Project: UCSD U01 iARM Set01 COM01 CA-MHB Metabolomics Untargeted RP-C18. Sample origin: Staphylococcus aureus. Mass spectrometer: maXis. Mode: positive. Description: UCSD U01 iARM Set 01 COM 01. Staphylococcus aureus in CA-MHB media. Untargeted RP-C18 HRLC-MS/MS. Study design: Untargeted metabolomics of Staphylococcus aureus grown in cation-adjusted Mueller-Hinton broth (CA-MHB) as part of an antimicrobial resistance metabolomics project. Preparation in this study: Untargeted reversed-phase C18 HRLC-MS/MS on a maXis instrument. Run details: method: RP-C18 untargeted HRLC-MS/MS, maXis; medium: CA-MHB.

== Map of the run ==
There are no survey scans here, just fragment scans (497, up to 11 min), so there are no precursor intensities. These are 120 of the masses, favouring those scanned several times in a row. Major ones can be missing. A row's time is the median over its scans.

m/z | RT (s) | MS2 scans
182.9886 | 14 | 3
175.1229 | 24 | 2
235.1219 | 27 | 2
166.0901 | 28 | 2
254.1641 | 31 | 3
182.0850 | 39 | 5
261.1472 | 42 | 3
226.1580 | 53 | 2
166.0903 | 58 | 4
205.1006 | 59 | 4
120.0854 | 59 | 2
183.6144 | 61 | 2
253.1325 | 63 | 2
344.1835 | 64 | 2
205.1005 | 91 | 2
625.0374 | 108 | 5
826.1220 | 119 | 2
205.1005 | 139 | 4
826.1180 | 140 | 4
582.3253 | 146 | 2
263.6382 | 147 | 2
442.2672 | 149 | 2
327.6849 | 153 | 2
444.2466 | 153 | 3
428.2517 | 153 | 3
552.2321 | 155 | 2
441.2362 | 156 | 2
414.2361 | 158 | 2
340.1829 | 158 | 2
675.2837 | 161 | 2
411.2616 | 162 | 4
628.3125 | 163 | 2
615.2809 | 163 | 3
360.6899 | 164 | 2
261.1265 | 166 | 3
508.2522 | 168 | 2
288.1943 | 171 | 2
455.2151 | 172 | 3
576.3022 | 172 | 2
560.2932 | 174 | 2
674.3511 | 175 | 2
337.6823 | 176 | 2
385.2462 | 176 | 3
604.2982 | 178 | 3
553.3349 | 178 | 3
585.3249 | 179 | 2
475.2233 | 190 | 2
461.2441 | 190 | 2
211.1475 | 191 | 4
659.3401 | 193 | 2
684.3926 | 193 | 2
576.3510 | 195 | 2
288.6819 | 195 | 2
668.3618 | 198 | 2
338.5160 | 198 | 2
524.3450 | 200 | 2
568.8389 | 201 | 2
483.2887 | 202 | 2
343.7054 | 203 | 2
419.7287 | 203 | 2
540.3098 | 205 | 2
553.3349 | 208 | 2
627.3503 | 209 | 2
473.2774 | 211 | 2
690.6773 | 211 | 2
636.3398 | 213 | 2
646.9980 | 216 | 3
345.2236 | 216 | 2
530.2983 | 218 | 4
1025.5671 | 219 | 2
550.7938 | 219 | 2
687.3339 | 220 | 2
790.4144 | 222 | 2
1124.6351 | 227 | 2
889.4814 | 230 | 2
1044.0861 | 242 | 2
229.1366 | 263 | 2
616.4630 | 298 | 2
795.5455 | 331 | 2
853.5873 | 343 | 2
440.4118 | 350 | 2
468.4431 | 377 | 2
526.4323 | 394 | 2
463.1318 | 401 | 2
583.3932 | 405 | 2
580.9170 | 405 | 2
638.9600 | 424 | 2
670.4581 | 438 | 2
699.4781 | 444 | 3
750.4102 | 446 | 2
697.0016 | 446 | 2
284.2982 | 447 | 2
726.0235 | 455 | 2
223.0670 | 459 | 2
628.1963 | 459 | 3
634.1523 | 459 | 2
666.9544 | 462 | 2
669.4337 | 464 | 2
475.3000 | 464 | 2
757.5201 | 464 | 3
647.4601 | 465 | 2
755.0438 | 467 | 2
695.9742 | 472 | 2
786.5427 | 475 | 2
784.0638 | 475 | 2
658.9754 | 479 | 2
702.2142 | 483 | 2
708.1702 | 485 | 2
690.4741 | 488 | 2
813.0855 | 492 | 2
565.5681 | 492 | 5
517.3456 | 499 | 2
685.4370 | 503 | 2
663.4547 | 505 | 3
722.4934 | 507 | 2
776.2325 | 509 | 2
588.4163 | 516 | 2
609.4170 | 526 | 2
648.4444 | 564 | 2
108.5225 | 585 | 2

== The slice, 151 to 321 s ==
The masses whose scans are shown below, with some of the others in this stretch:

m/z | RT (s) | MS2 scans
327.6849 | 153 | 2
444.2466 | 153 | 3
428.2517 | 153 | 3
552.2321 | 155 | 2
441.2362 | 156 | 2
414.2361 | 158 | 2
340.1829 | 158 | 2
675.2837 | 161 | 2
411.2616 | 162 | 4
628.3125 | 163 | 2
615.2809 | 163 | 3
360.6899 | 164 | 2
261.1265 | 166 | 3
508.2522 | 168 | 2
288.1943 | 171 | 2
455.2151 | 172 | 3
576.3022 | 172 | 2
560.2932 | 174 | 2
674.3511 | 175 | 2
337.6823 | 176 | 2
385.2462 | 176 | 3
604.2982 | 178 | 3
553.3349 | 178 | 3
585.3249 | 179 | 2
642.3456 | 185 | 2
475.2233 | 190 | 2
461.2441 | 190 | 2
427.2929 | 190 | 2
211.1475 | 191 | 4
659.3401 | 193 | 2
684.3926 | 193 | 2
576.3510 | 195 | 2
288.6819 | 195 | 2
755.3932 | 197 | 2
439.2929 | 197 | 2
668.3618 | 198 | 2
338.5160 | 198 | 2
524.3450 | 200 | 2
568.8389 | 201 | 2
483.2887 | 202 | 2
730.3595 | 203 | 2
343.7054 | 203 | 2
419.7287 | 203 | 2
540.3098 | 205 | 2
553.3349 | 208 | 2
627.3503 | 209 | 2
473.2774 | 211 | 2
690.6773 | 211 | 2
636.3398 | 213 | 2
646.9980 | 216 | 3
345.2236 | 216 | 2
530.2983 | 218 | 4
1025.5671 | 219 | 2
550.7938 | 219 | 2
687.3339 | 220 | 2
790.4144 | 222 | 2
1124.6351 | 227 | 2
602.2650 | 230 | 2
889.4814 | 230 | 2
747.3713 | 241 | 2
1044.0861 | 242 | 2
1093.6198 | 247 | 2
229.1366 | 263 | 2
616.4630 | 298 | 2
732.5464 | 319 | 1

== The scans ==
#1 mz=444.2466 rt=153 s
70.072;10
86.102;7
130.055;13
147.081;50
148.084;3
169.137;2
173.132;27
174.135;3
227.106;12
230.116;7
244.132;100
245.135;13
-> C19H34N5O7+; most likely C19H33N5O7 as [M+H]+. No structure assigned. (p = 0.99).
Chance of each structure for C19H33N5O7 [M+H]+:
  CCC(C)C(NC(=O)C(N)CO)C(=O)N1CCCC1C(=O)NC(CCC(N)=O)C(=O)O (in silico): 13%
  CC(C)CC(NC(=O)C(N)CO)C(=O)N1CCCC1C(=O)NC(CCC(N)=O)C(=O)O (in silico): 6%
  something else: 81%
Peak assignments:
  m/z 227.106 C15H15O2+
  m/z 173.132 C13H17+
  m/z 147.081 C10H11O+

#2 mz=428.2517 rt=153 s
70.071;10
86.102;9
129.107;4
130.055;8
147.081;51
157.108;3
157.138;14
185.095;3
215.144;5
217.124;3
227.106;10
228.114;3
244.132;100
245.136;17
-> C19H34N5O6+; most likely C19H33N5O6 as [M+H]+. No structure assigned. (p = 0.95). Class: Polypeptides.
Chance of each structure for C19H33N5O6 [M+H]+:
  CCC(C)C(NC(=O)C(C)N)C(=O)N1CCCC1C(=O)NC(CCC(N)=O)C(=O)O (in silico): 8%
  CC(C)CC(NC(=O)C(C)N)C(=O)N1CCCC1C(=O)NC(CCC(N)=O)C(=O)O (in silico): 4%
  CCC(C)C(N)C(=O)NC(C)C(=O)N1CCCC1C(=O)NC(CCC(N)=O)C(=O)O (in silico): 3%
  something else: 85%
Peak assignments:
  m/z 227.106 C15H15O2+
  m/z 215.144 C15H19O+
  m/z 147.081 C10H11O+

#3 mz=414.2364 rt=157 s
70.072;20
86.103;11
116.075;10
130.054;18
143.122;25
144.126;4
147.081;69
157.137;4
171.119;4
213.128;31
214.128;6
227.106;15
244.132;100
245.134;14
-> C18H32N5O6+; most likely C18H31N5O6 as [M+H]+. No structure assigned. (p = 0.96). Class: Polypeptides.
Chance of each structure for C18H31N5O6 [M+H]+:
  CCC(C)C(NC(=O)CN)C(=O)N1CCCC1C(=O)NC(CCC(N)=O)C(=O)O (in silico): 12%
  CC(C)CC(NC(=O)CN)C(=O)N1CCCC1C(=O)NC(CCC(N)=O)C(=O)O (in silico): 8%
  something else: 80%
Peak assignments:
  m/z 244.132 C15H18NO2+
  m/z 227.106 C15H15O2+
  m/z 213.128 C15H17O+
  m/z 147.081 C10H11O+

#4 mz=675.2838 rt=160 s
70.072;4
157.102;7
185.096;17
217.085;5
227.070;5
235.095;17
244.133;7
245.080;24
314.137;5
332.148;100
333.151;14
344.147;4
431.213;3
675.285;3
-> C27H43N6O14+; most likely C27H42N6O14 as [M+H]+. No structure assigned. (p = 0.99). Class: Polypeptides.
Peak assignments:
  m/z 675.285 precursor
  m/z 244.133 C15H18NO2+
  m/z 227.070 C14H11O3+
  m/z 217.085 C13H13O3+
  m/z 185.096 C13H13O+
  m/z 157.102 C12H13+

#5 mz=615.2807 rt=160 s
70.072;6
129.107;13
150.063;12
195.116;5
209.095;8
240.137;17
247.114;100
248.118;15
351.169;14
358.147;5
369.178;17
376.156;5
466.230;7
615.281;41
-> C26H43N6O9S+; most likely C26H42N6O9S as [M+H]+. No structure assigned. (p = 0.91). Class: Polypeptides.
Chance of each structure for C26H42N6O9S [M+H]+:
  CSCCC(NC(=O)C1CCCN1C(=O)C(CCC(=O)O)NC(=O)C(CCCCN)NC(=O)C1CCC(=O)N1)C(=O)O (in silico): 23%
  something else: 77%

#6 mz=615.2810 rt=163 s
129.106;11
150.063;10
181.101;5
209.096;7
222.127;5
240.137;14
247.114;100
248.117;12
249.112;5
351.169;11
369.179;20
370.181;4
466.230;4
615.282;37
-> C26H43N6O9S+; most likely C26H42N6O9S as [M+H]+. No structure assigned. (p = 0.94). Class: Polypeptides.
Chance of each structure for C26H42N6O9S [M+H]+:
  CSCCC(NC(=O)C1CCCN1C(=O)C(CCC(=O)O)NC(=O)C(CCCCN)NC(=O)C1CCC(=O)N1)C(=O)O (in silico): 21%
  something else: 79%

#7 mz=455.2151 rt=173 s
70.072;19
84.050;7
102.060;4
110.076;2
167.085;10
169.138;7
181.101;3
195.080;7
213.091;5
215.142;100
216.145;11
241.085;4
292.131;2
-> The ion is C20H31N4O8+. (p = 0.99).
Peak assignments:
  m/z 241.085 C15H13O3+
  m/z 215.142 C15H19O+
  m/z 213.091 C14H13O2+
  m/z 195.080 C14H11O+
  m/z 167.085 C13H11+

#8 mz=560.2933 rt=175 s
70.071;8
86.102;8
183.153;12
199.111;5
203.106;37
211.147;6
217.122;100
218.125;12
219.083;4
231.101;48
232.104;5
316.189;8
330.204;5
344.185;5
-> C24H42N5O10+; most likely C24H41N5O10 as [M+H]+. No structure assigned. (p = 0.91).
Chance of each structure for C24H41N5O10 [M+H]+:
  CCC(C)C(NC(=O)C(CCC(=O)O)NC(=O)C(N)C(C)O)C(=O)N1CCCC1C(=O)NC(C(=O)O)C(C)O (in silico): 10%
  CC(C)CC(NC(=O)C(CCC(=O)O)NC(=O)C(N)C(C)O)C(=O)N1CCCC1C(=O)NC(C(=O)O)C(C)O (in silico): 5%
  something else: 85%
Peak assignments:
  m/z 344.185 C15H26N3O6+
  m/z 330.204 C15H28N3O5+
  m/z 231.101 C14H15O3+
  m/z 217.122 C14H17O2+
  m/z 211.147 C16H19+
  m/z 203.106 C13H15O2+
  m/z 199.111 C14H15O+

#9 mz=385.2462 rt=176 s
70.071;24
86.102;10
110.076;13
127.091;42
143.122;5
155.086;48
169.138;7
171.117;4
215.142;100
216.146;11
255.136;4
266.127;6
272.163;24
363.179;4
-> C18H33N4O5+; most likely C18H32N4O5 as [M+H]+. No structure assigned. (p = 0.97). Class: Polypeptides.
Chance of each structure for C18H32N4O5 [M+H]+:
  CC(C)CC(N)C(=O)NCC(=O)N1CCCC1C(=O)NC(C(=O)O)C(C)C (in silico): 9%
  CCC(C)C(N)C(=O)NCC(=O)N1CCCC1C(=O)NC(C(=O)O)C(C)C (in silico): 7%
  something else: 84%
Peak assignments:
  m/z 215.142 C15H19O+
  m/z 155.086 C12H11+

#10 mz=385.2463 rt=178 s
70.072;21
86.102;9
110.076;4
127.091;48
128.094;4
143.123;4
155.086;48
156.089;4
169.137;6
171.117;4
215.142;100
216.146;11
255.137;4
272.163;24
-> C18H33N4O5+; most likely C18H32N4O5 as [M+H]+. No structure assigned. (p = 0.99).
Chance of each structure for C18H32N4O5 [M+H]+:
  CC(C)CC(N)C(=O)NCC(=O)N1CCCC1C(=O)NC(C(=O)O)C(C)C (in silico): 9%
  CCC(C)C(N)C(=O)NCC(=O)N1CCCC1C(=O)NC(C(=O)O)C(C)C (in silico): 7%
  something else: 84%
Peak assignments:
  m/z 215.142 C15H19O+
  m/z 171.117 C13H15+
  m/z 155.086 C12H11+

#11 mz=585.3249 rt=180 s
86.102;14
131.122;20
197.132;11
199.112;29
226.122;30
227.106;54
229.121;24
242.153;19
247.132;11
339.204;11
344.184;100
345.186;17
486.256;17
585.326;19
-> C26H45N6O9+; most likely C26H44N6O9 as [M+H]+. No structure assigned. (p = 0.99).
Peak assignments:
  m/z 585.326 precursor
  m/z 486.256 C21H36N5O8+ (C5H9NO lost)
  m/z 227.106 C15H15O2+
  m/z 199.112 C14H15O+
  m/z 197.132 C15H17+

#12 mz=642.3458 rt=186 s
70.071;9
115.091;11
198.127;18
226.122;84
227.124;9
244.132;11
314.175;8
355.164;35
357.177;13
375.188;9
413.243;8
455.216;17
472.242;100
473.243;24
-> C28H48N7O10+; most likely C28H47N7O10 as [M+H]+. No structure assigned. (p = 0.97).
Peak assignments:
  m/z 375.188 C15H27N4O7+
  m/z 355.164 C15H23N4O6+
  m/z 226.122 C15H16NO+
  m/z 198.127 C14H16N+

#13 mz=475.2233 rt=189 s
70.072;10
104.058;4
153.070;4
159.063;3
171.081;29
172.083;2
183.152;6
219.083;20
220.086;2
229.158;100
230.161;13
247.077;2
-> The ion is C20H35N4O7S+. (p = 1.00).
Peak assignments:
  m/z 229.158 C16H21O+
  m/z 171.081 C12H11O+

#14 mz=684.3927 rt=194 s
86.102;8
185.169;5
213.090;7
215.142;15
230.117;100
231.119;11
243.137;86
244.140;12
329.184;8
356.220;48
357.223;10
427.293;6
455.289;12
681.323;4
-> C31H54N7O10+; most likely C31H53N7O10 as [M+H]+. No structure assigned. (p = 0.94). Class: Carboxylic acids and derivatives.
Peak assignments:
  m/z 215.142 C15H19O+
  m/z 213.090 C14H13O2+

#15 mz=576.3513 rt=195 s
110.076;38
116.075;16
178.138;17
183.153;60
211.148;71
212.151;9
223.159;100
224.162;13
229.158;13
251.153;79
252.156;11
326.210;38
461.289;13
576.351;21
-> C28H46N7O6+; most likely C28H45N7O6 as [M+H]+. No structure assigned. (p = 0.97). Class: Polypeptides.
Peak assignments:
  m/z 576.351 precursor
  m/z 251.153 C17H19N2+
  m/z 211.148 C16H19+

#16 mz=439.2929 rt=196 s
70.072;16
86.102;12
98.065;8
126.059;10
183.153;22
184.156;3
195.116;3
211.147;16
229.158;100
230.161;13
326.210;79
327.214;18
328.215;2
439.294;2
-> C22H39N4O5+; most likely C22H38N4O5 as [M+H]+. No structure assigned. (p = 0.97). Class: Polypeptides.
Chance of each structure for C22H38N4O5 [M+H]+:
  CC(C)CC(N)C(=O)N1CCCC1C(=O)N1CCCC1C(=O)NC(CC(C)C)C(=O)O: 9%
  CCC(C)C(N)C(=O)N1CCCC1C(=O)N1CCCC1C(=O)NC(CC(C)C)C(=O)O (in silico): 7%
  CCC(C)C(NC(=O)C1CCCN1C(=O)C1CCCN1C(=O)C(N)CC(C)C)C(=O)O (in silico): 4%
  CCC(C)C(N)C(=O)N1CCCC1C(=O)N1CCCC1C(=O)NC(C(=O)O)C(C)CC (in silico): 4%
  something else: 76%
Peak assignments:
  m/z 439.294 precursor
  m/z 229.158 C16H21O+
  m/z 211.147 C16H19+

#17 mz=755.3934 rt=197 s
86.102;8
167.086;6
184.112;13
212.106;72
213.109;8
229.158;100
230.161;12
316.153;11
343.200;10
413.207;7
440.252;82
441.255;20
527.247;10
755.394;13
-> C33H55N8O12+; most likely C33H54N8O12 as [M+H]+. No structure assigned. (p = 0.99).
Peak assignments:
  m/z 755.394 precursor
  m/z 229.158 C16H21O+
  m/z 212.106 C14H14NO+
  m/z 184.112 C13H14N+
  m/z 167.086 C13H11+

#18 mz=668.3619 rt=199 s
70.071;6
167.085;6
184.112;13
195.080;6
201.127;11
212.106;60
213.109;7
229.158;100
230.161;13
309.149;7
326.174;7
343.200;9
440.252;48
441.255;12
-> C30H50N7O10+; most likely C30H49N7O10 as [M+H]+. No structure assigned. (p = 1.00). Class: Peptidomimetics.
Peak assignments:
  m/z 309.149 C20H21O3+
  m/z 229.158 C16H21O+
  m/z 212.106 C14H14NO+
  m/z 201.127 C14H17O+
  m/z 195.080 C14H11O+
  m/z 184.112 C13H14N+
  m/z 167.085 C13H11+

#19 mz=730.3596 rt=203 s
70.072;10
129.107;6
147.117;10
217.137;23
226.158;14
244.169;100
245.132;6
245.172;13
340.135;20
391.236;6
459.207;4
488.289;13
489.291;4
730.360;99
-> C35H52N7O8S+; most likely C35H51N7O8S as [M+H]+. No structure assigned. (p = 0.96).
Chance of each structure for C35H51N7O8S [M+H]+:
  CSCCC(NC(=O)C1CCC(=O)N1)C(=O)N1CCCC1C(=O)NC(Cc1ccccc1)C(=O)N1CCCC1C(=O)NC(CCCCN)C(=O)O (in silico): 23%
  something else: 77%
Peak assignments:
  m/z 730.360 precursor
  m/z 244.169 C16H22NO+
  m/z 226.158 C16H20N+
  m/z 217.137 C10H21N2OS+
  m/z 147.117 C11H15+

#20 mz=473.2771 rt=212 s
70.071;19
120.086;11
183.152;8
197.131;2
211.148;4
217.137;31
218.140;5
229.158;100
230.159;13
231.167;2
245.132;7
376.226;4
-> C25H37N4O5+; most likely C25H36N4O5 as [M+H]+. No structure assigned. (p = 0.95). Class: Polypeptides.
Chance of each structure for C25H36N4O5 [M+H]+:
  CCC(C)C(NC(=O)C1CCCN1C(=O)C(Cc1ccccc1)NC(=O)C1CCCN1)C(=O)O (in silico): 11%
  CC(C)CC(NC(=O)C1CCCN1C(=O)C(Cc1ccccc1)NC(=O)C1CCCN1)C(=O)O (in silico): 6%
  something else: 83%
Peak assignments:
  m/z 245.132 C19H17+
  m/z 229.158 C16H21O+
  m/z 211.148 C16H19+

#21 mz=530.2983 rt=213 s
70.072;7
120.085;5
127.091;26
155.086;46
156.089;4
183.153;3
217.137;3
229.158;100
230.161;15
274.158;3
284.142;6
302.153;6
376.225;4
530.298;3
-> C27H40N5O6+; most likely C27H39N5O6 as [M+H]+. No structure assigned. (p = 0.98).
Chance of each structure for C27H39N5O6 [M+H]+:
  CCC(C)C(NC(=O)C1CCCN1C(=O)C(Cc1ccccc1)NC(=O)C1CCCN1C(=O)CN)C(=O)O: 49%
  CC(C)CC(NC(=O)C1CCCN1C(=O)C(Cc1ccccc1)NC(=O)C1CCCN1C(=O)CN)C(=O)O: 21%
  something else: 30%
Peak assignments:
  m/z 530.298 precursor
  m/z 284.142 C21H18N+
  m/z 229.158 C16H21O+
  m/z 155.086 C12H11+

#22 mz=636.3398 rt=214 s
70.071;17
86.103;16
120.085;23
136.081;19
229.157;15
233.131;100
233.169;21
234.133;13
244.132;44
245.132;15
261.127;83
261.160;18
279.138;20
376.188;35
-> C34H46N5O7+; most likely C34H45N5O7 as [M+H]+. No structure assigned. (p = 0.94).
Chance of each structure for C34H45N5O7 [M+H]+:
  CCC(C)C(NC(=O)C(N)Cc1ccccc1)C(=O)N1CCCC1C(=O)NC(Cc1ccc(O)cc1)C(=O)N1CCCC1C(=O)O (in silico): 7%
  CC(C)CC(NC(=O)C(N)Cc1ccccc1)C(=O)N1CCCC1C(=O)NC(Cc1ccc(O)cc1)C(=O)N1CCCC1C(=O)O (in silico): 5%
  something else: 88%
Peak assignments:
  m/z 376.188 C19H26N3O5+
  m/z 279.138 C19H19O2+
  m/z 261.160 C15H21N2O2+
  m/z 261.127 C19H17O+
  m/z 245.132 C19H17+
  m/z 233.131 C18H17+

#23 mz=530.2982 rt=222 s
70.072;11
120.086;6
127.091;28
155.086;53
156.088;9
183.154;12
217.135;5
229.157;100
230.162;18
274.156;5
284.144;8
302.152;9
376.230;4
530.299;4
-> C27H40N5O6+; most likely C27H39N5O6 as [M+H]+. No structure assigned. (p = 0.96).
Chance of each structure for C27H39N5O6 [M+H]+:
  CCC(C)C(NC(=O)C1CCCN1C(=O)C(Cc1ccccc1)NC(=O)C1CCCN1C(=O)CN)C(=O)O: 49%
  CC(C)CC(NC(=O)C1CCCN1C(=O)C(Cc1ccccc1)NC(=O)C1CCCN1C(=O)CN)C(=O)O: 21%
  something else: 30%
Peak assignments:
  m/z 530.299 precursor
  m/z 376.230 C25H30NO2+
  m/z 284.144 C21H18N+
  m/z 274.156 C15H20N3O2+
  m/z 217.135 C13H17N2O+
  m/z 155.086 C12H11+

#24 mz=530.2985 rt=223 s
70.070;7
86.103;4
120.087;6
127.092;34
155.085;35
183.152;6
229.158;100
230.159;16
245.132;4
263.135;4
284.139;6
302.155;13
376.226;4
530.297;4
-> C27H40N5O6+; most likely C27H39N5O6 as [M+H]+. No structure assigned. (p = 0.96).
Chance of each structure for C27H39N5O6 [M+H]+:
  CCC(C)C(NC(=O)C1CCCN1C(=O)C(Cc1ccccc1)NC(=O)C1CCCN1C(=O)CN)C(=O)O: 49%
  CC(C)CC(NC(=O)C1CCCN1C(=O)C(Cc1ccccc1)NC(=O)C1CCCN1C(=O)CN)C(=O)O: 21%
  something else: 30%
Peak assignments:
  m/z 530.297 precursor
  m/z 284.139 C16H18N3O2+
  m/z 229.158 C16H21O+
  m/z 155.085 C12H11+

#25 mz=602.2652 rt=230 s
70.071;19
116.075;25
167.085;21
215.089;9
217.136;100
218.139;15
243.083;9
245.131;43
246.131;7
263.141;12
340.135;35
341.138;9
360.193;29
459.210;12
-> C29H40N5O7S+; most likely C29H39N5O7S as [M+H]+. No structure assigned. (p = 0.96).
Chance of each structure for C29H39N5O7S [M+H]+:
  CSCCC(NC(=O)C1CCC(=O)N1)C(=O)N1CCCC1C(=O)NC(Cc1ccccc1)C(=O)N1CCCC1C(=O)O (in silico): 22%
  something else: 78%
Peak assignments:
  m/z 246.131 C15H20NS+
  m/z 243.083 C15H15OS+
  m/z 217.136 C10H21N2OS+

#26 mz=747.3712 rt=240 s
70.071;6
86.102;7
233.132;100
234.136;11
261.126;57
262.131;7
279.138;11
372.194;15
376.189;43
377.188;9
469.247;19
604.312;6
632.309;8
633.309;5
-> C39H51N6O9+; most likely C39H50N6O9 as [M+H]+. No structure assigned. (p = 0.96).
Peak assignments:
  m/z 632.309 C34H42N5O7+
  m/z 604.312 C33H42N5O6+
  m/z 233.132 C18H17+

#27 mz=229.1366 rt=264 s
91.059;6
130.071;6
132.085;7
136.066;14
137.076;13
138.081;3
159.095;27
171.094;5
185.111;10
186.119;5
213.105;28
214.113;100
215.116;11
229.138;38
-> Formula candidates: C11H21N2OS+, score 0.19.

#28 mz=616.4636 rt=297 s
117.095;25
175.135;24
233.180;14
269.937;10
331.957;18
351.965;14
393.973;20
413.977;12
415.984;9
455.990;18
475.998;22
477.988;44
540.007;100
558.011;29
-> Ion formula probably C30H66NO11+. A better scan would help confirm this. Some main peaks are unassigned, so the spectrum may be mixed.

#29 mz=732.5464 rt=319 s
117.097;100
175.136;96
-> The ion is C36H78NO13+. A better scan would help confirm this. Some main peaks are unassigned, so the spectrum may be mixed.

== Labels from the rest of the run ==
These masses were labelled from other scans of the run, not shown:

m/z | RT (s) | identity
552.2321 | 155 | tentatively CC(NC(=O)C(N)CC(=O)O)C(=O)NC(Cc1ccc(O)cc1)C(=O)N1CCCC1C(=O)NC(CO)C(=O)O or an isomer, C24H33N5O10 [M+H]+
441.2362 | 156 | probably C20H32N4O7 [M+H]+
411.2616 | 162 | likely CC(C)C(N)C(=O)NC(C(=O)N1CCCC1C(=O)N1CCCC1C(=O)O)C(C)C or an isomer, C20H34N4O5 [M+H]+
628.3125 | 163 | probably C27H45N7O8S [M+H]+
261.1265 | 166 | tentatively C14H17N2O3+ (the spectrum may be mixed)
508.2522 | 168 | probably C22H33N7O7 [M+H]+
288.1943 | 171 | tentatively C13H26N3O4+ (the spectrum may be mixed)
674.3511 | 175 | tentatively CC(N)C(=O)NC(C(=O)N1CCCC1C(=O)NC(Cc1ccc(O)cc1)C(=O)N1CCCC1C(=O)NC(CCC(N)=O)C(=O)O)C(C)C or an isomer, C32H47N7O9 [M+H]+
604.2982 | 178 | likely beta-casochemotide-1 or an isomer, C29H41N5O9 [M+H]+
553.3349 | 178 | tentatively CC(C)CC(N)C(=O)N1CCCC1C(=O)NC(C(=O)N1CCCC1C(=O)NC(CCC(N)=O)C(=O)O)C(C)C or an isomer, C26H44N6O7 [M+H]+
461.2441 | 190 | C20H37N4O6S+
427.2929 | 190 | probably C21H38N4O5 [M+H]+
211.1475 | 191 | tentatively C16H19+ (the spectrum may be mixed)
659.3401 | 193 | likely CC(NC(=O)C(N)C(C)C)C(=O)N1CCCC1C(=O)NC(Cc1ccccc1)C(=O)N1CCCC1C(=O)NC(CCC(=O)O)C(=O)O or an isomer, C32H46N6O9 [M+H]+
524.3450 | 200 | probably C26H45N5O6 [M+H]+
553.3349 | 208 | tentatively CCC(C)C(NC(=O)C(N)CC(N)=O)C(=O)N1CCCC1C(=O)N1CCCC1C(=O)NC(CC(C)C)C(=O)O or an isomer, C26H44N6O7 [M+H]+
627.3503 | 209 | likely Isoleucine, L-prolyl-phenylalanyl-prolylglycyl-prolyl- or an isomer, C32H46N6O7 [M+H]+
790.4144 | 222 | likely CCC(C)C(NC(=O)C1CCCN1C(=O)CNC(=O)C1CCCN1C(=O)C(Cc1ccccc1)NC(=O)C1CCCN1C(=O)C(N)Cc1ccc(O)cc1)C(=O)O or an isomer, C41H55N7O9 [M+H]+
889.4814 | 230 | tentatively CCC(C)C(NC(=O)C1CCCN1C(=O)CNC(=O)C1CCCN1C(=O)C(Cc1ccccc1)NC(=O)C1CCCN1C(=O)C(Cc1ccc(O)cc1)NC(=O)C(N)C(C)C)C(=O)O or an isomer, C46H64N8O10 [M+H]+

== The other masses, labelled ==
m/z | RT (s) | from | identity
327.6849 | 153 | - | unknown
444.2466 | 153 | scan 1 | probably C19H33N5O7 [M+H]+
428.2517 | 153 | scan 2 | probably C19H33N5O6 [M+H]+
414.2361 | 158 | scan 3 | probably C18H31N5O6 [M+H]+
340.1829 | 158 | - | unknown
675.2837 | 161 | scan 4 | probably C27H42N6O14 [M+H]+
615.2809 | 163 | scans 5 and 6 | probably C26H42N6O9S [M+H]+
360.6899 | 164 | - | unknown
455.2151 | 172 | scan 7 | C20H31N4O8+
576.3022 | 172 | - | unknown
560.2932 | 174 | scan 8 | probably C24H41N5O10 [M+H]+
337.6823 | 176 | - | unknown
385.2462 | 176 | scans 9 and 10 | probably C18H32N4O5 [M+H]+
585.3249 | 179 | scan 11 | probably C26H44N6O9 [M+H]+
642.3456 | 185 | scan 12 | probably C28H47N7O10 [M+H]+
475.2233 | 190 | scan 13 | C20H35N4O7S+
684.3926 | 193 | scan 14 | probably C31H53N7O10 [M+H]+
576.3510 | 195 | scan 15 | probably C28H45N7O6 [M+H]+
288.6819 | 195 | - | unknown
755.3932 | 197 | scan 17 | probably C33H54N8O12 [M+H]+
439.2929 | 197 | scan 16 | probably C22H38N4O5 [M+H]+
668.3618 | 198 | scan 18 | probably C30H49N7O10 [M+H]+
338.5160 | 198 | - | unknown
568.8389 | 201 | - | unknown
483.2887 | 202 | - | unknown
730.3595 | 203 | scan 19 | probably C35H51N7O8S [M+H]+
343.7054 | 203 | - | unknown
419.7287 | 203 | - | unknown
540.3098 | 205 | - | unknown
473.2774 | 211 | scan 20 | probably C25H36N4O5 [M+H]+
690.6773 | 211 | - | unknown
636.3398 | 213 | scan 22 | probably C34H45N5O7 [M+H]+
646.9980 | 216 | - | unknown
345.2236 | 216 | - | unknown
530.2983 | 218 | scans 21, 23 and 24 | probably C27H39N5O6 [M+H]+
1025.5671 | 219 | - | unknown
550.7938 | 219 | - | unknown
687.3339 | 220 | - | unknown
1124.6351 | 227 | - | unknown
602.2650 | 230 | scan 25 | probably C29H39N5O7S [M+H]+
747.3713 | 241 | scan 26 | probably C39H50N6O9 [M+H]+
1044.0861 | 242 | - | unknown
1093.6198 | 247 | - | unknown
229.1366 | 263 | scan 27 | unknown
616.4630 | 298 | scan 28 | tentatively C30H66NO11+ (the spectrum may be mixed)
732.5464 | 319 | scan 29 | probably C36H78NO13+ (the spectrum may be mixed)